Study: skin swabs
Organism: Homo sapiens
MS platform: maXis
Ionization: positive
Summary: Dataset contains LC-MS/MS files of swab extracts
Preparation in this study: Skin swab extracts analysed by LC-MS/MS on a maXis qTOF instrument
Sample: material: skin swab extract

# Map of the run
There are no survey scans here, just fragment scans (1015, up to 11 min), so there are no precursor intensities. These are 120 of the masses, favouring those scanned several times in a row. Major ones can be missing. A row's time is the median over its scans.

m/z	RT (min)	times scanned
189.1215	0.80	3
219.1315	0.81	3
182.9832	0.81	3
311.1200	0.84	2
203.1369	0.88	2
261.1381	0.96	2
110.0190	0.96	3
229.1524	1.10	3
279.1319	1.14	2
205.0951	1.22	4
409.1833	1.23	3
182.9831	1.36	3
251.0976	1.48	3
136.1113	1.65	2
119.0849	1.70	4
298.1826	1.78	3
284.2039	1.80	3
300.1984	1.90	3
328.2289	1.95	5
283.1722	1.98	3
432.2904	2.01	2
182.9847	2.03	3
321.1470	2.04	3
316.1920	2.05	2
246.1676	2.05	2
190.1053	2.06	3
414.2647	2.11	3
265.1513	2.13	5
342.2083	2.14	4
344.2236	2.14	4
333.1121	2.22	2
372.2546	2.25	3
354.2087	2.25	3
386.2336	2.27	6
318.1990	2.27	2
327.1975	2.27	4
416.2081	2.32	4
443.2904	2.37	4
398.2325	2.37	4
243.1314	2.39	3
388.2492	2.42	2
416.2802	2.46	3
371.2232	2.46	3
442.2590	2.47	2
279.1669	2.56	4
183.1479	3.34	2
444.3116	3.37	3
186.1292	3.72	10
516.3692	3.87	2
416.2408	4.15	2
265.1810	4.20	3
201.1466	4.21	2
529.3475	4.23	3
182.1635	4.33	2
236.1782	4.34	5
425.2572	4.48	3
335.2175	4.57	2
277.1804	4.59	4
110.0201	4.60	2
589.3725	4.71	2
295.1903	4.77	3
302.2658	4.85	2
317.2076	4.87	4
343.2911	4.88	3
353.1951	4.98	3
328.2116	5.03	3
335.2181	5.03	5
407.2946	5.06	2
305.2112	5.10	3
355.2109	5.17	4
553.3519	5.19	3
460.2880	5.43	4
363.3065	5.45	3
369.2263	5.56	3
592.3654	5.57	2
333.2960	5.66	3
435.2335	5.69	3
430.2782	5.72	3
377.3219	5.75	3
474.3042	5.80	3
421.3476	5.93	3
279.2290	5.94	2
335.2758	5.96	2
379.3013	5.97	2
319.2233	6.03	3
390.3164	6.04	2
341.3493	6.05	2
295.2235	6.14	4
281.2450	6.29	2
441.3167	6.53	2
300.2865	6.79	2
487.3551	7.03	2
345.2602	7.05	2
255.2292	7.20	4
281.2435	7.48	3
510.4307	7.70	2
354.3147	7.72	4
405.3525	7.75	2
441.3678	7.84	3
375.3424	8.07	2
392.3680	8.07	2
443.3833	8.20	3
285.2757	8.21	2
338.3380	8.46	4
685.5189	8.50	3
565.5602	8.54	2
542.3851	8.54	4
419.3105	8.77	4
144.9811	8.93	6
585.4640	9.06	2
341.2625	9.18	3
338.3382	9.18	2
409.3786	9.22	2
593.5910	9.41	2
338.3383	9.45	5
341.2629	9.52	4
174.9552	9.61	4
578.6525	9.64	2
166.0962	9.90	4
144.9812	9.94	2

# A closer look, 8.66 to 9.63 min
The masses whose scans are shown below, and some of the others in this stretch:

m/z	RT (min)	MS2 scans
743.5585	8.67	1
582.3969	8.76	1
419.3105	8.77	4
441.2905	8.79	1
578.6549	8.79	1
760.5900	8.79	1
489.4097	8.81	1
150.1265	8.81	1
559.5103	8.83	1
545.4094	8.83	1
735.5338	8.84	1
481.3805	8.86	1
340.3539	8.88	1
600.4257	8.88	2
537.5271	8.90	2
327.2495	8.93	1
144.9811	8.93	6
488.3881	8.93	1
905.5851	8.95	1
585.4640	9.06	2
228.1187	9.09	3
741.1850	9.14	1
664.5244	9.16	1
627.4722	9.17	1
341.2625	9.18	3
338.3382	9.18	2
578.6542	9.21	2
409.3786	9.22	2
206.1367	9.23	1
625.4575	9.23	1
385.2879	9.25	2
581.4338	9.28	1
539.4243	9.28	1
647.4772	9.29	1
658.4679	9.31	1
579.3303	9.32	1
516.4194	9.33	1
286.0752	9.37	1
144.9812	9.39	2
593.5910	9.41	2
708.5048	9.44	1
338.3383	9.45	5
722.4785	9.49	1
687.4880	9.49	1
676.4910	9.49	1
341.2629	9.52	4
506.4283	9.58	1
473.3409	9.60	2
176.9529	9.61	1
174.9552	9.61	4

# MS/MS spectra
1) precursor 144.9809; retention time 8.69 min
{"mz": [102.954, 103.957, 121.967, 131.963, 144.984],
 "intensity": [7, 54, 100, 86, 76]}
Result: Reads as inorganic or metal-containing ion. Estimated probability 0.80.

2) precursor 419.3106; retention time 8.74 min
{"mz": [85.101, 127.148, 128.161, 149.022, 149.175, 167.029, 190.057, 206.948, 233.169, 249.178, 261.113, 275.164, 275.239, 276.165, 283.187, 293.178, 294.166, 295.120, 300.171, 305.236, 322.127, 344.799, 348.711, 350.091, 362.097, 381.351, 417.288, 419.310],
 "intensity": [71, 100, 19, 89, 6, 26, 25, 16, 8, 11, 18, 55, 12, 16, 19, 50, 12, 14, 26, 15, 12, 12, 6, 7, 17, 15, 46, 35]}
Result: Ion formula C26H43O4+; adduct and structure open. A better scan would help confirm this.

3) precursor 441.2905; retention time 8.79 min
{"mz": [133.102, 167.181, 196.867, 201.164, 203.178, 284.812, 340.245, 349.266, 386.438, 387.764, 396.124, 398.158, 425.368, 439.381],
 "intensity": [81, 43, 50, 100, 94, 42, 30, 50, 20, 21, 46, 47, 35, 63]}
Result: Candidate ion formulas, none certain: C30H37N2O+ 0.10. Fragments with one fitting formula: 167.181 C12H23+.

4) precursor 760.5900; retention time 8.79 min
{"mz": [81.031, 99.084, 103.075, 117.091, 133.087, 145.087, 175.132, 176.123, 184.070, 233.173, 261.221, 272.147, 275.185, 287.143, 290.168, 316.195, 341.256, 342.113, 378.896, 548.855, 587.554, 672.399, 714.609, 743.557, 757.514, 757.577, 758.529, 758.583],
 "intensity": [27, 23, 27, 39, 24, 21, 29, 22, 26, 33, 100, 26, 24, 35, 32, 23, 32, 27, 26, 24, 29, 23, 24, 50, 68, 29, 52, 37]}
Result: A weak lead: PC 34:1, C42H82NO8P, [M+H]+. A better scan would help confirm this. Estimated probability 0.65.
Assigned peaks: m/z 743.557 C42H80O8P+ loss of NH3 | m/z 275.185 C14H27O5+ | m/z 272.147 C13H22NO5+ | m/z 261.221 C18H29O+ | m/z 233.173 C12H25O4+ | m/z 175.132 C9H19O3+ | m/z 145.087 C7H13O3+ | m/z 117.091 C6H13O2+ | m/z 103.075 C5H11O2+

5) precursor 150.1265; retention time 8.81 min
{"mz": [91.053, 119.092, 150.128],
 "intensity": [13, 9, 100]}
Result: Ion formula probably C10H16N+. A better scan would help confirm this. Estimated probability 0.89.
Assigned peaks: m/z 150.128 C10H16N+ precursor | m/z 91.053 C7H7+ loss of C3H9N

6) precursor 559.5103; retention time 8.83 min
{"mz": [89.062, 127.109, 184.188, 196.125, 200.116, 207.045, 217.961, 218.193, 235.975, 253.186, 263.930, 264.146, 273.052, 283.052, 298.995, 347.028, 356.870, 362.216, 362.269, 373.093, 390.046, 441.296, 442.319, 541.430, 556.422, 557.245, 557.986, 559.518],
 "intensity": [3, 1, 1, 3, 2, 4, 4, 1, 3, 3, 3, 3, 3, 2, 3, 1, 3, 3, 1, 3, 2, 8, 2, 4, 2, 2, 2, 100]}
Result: Ion formula C34H68N2NaO2+; adduct and structure open. This ion alone may not settle the call.

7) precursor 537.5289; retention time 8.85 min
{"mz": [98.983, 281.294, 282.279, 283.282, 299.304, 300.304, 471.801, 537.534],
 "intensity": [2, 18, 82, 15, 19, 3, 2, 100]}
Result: [M+H]+ of C34H68N2O2; a weak lead is N-[2-(hexadecanoylamino)ethyl]hexadecanamide, CCCCCCCCCCCCCCCC(=O)NCCNC(=O)CCCCCCCCCCCCCCC or something close to it. Estimated probability 0.68. Class: Fatty Acyls.
Assigned peaks: m/z 537.534 C34H69N2O2+ precursor | m/z 299.304 C18H39N2O+ | m/z 282.279 C18H36NO+ | m/z 281.294 C18H37N2+

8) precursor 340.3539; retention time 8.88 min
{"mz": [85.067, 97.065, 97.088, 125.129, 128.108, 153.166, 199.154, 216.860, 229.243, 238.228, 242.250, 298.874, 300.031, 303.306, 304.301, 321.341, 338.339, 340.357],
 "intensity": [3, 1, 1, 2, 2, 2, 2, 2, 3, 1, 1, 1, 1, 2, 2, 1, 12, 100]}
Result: Candidate ion formulas, none certain: C22H46NO+ 0.15.

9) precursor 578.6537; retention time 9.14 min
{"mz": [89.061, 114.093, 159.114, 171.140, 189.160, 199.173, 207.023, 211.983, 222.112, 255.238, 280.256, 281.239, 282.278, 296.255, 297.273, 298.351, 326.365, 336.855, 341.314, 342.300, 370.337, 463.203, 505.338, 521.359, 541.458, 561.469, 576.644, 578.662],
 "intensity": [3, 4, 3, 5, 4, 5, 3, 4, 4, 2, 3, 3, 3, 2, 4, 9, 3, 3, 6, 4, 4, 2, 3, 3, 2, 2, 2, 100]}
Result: Ion formula probably C40H84N+. A better scan would help confirm this.

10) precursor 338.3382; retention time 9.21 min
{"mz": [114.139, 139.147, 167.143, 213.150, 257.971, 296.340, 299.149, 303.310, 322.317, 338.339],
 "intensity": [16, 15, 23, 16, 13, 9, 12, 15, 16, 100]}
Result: Ion formula probably C22H44NO+. A better scan would help confirm this.

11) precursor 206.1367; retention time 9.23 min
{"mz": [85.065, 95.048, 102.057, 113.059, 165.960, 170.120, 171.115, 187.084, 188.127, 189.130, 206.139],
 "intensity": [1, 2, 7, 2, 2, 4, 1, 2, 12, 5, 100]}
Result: Tentatively Dexpanthenol, CC(C)(CO)C(O)C(=O)NCCCO (C9H19NO4, [M+H]+). A better scan would help confirm this. Estimated probability 0.69.
Candidates for C9H19NO4 [M+H]+, with the chance of each: 0.69 Dexpanthenol, CC(C)(CO)C(O)C(=O)NCCCO | 0.31 none of these
Assigned peaks: m/z 206.139 C9H20NO4+ precursor | m/z 188.127 C9H18NO3+ loss of H2O | m/z 113.059 C6H9O2+ | m/z 102.057 C4H8NO2+ loss of C5H12O2 | m/z 95.048 C6H7O+ | m/z 85.065 C5H9O+ loss of C4H11NO3

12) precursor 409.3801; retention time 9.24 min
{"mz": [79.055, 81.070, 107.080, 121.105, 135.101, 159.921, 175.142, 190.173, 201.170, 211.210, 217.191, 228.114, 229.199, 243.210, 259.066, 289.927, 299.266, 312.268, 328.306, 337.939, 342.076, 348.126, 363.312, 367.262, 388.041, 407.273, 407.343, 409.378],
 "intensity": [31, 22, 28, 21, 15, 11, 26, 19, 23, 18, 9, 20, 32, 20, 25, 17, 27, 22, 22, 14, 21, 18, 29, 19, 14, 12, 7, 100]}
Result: Fragments with one fitting formula: 135.101 C6H15O3+, 107.080 C3H11N2O2+, 79.055 C6H7+.

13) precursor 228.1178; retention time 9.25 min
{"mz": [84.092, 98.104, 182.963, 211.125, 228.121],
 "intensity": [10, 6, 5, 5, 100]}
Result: Ion formula C9H19NNaO4+; adduct and structure open. This ion alone may not settle the call.

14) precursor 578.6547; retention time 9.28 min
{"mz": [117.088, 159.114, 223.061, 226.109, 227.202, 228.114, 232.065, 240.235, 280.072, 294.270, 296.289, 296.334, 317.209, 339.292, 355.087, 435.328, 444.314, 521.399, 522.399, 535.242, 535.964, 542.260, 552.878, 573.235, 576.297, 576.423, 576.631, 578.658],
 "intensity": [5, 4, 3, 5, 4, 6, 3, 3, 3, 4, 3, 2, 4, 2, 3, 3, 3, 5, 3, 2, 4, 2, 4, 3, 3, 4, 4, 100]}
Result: Ion formula probably C40H84N+. A better scan would help confirm this.

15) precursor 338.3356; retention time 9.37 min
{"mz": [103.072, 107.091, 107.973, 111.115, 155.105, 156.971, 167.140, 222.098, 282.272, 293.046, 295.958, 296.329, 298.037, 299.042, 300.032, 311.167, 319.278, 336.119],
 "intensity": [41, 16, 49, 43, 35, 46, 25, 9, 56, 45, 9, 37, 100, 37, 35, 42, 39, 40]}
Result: Precursor loses C4H8 to 282.272. Fragments with one fitting formula: 111.115 C8H15+.

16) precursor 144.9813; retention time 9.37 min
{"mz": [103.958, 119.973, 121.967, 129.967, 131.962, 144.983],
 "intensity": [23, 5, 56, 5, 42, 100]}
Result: Reads as inorganic or metal-containing ion. Estimated probability 0.80.

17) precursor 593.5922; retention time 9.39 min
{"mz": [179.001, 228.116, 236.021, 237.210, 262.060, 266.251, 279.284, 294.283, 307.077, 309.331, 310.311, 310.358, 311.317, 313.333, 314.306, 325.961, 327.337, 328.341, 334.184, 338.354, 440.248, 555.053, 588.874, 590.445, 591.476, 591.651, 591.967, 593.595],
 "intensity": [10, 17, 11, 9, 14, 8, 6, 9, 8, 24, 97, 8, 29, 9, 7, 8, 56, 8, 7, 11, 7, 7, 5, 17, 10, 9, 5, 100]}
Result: Ion formula probably C38H77N2O2+. A better scan would help confirm this. Estimated probability 0.71.
Candidates for C38H76N2O2 [M+H]+, with the chance of each: 0.27 CCCCCCCCCCCCCCCCCC(=O)NCCNC(=O)CCCCCCCCCCCCCCCCC | 0.04 CC(C)CCCCCCCCCCCCCCC(=O)NCCNC(=O)CCCCCCCCCCCCCCC(C)C | 0.69 none of these
Assigned peaks: m/z 593.595 C38H77N2O2+ precursor | m/z 327.337 C20H43N2O+ | m/z 314.306 C19H40NO2+ | m/z 310.311 C20H40NO+

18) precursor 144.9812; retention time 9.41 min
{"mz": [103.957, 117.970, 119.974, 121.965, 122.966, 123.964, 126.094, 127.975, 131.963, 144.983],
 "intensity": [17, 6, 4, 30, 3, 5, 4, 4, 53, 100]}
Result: Reads as inorganic or metal-containing ion. Estimated probability 0.80.

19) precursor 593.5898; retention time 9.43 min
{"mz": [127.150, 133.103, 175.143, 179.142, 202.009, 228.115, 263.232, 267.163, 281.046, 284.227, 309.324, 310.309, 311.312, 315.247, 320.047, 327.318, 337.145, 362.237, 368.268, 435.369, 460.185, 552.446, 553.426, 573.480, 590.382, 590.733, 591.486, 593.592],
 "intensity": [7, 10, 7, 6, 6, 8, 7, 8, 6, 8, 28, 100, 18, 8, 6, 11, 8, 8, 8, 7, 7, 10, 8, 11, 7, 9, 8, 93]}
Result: [M+H]+ of C38H76N2O2; a weak lead is CCCCCCCCCCCCCCCCCC(=O)NCCNC(=O)CCCCCCCCCCCCCCCCC or something close to it. A better scan would help confirm this. Estimated probability 0.52.
Assigned peaks: m/z 593.592 C38H77N2O2+ precursor | m/z 310.309 C20H40NO+ | m/z 309.324 C20H41N2+ | m/z 179.142 C12H19O+ | m/z 175.143 C8H19N2O2+ | m/z 127.150 C9H19+

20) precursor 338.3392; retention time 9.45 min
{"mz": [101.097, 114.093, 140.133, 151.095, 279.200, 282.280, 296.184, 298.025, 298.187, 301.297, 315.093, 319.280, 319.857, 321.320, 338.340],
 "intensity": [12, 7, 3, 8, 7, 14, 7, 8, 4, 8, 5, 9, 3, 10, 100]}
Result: Ion formula probably C22H44NO+. A better scan would help confirm this.

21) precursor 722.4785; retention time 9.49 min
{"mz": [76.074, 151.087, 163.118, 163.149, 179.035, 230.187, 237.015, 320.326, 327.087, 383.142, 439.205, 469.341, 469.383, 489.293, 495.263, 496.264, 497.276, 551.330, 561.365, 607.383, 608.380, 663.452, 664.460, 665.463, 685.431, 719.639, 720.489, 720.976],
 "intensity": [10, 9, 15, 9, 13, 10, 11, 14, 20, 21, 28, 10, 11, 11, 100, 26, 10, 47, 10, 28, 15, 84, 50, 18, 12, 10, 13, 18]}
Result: Fragments with one fitting formula: 163.149 C12H19+, 76.074 C3H10NO+.

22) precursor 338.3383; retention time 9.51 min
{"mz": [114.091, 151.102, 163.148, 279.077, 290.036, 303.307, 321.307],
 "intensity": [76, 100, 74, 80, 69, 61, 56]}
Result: Ion formula probably C22H44NO+. A better scan would help confirm this.

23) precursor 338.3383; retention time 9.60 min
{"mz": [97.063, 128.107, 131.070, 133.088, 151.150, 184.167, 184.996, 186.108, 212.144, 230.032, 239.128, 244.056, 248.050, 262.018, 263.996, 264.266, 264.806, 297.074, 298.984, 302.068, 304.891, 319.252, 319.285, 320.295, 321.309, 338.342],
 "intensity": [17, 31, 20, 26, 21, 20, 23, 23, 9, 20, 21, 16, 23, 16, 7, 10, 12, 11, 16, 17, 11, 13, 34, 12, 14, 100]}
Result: Ion formula probably C22H44NO+. A better scan would help confirm this. Much of the strong signal is not assigned to this ion.

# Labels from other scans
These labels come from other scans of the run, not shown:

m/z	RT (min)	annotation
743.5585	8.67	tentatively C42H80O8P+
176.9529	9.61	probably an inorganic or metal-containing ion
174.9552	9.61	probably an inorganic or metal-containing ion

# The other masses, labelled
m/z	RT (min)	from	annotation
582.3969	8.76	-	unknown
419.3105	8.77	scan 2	probably C26H43O4+
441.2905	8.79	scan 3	unknown
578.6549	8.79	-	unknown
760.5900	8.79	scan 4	tentatively PC 34:1, C42H82NO8P [M+H]+
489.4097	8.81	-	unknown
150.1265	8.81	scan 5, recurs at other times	tentatively C10H16N+ (perhaps background, or a peak's tail)
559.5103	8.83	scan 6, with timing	probably [M+Na]+ of the molecule that gives 537.5271 (tentatively N-[2-(hexadecanoylamino)ethyl]hexadecanamide or an isomer), usually a lab contaminant
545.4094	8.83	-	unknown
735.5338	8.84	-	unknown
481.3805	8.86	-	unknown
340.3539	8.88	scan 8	unknown
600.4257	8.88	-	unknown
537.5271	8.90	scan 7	tentatively N-[2-(hexadecanoylamino)ethyl]hexadecanamide or an isomer, C34H68N2O2 [M+H]+, usually a lab contaminant
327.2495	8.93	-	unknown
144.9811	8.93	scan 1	probably an inorganic or metal-containing ion
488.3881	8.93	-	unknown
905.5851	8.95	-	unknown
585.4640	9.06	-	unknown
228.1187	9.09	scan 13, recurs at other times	probably C9H19NNaO4+ (perhaps background, or a peak's tail)
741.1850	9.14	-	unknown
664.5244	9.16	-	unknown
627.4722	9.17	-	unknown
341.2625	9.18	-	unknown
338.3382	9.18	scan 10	tentatively C22H44NO+
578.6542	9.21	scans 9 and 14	tentatively C40H84N+
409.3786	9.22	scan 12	unknown
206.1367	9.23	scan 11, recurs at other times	tentatively Dexpanthenol, C9H19NO4 [M+H]+ (perhaps background, or a peak's tail)
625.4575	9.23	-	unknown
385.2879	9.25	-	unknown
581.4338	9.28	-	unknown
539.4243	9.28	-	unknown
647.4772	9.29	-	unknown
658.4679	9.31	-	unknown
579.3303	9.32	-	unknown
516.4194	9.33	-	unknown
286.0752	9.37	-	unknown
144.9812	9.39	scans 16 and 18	probably an inorganic or metal-containing ion
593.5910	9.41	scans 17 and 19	tentatively CCCCCCCCCCCCCCCCCC(=O)NCCNC(=O)CCCCCCCCCCCCCCCCC or an isomer, C38H76N2O2 [M+H]+, usually a lab contaminant
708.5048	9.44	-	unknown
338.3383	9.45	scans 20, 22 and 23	tentatively C22H44NO+
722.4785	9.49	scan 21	unknown
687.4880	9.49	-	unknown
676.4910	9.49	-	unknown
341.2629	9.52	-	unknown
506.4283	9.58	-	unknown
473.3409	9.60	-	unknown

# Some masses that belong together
- At 8.90 min, 2 masses probably come from one molecule, tentatively N-[2-(hexadecanoylamino)ethyl]hexadecanamide or an isomer (C34H68N2O2), usually a lab contaminant: 537.5271 [M+H]+ and 559.5103 [M+Na]+.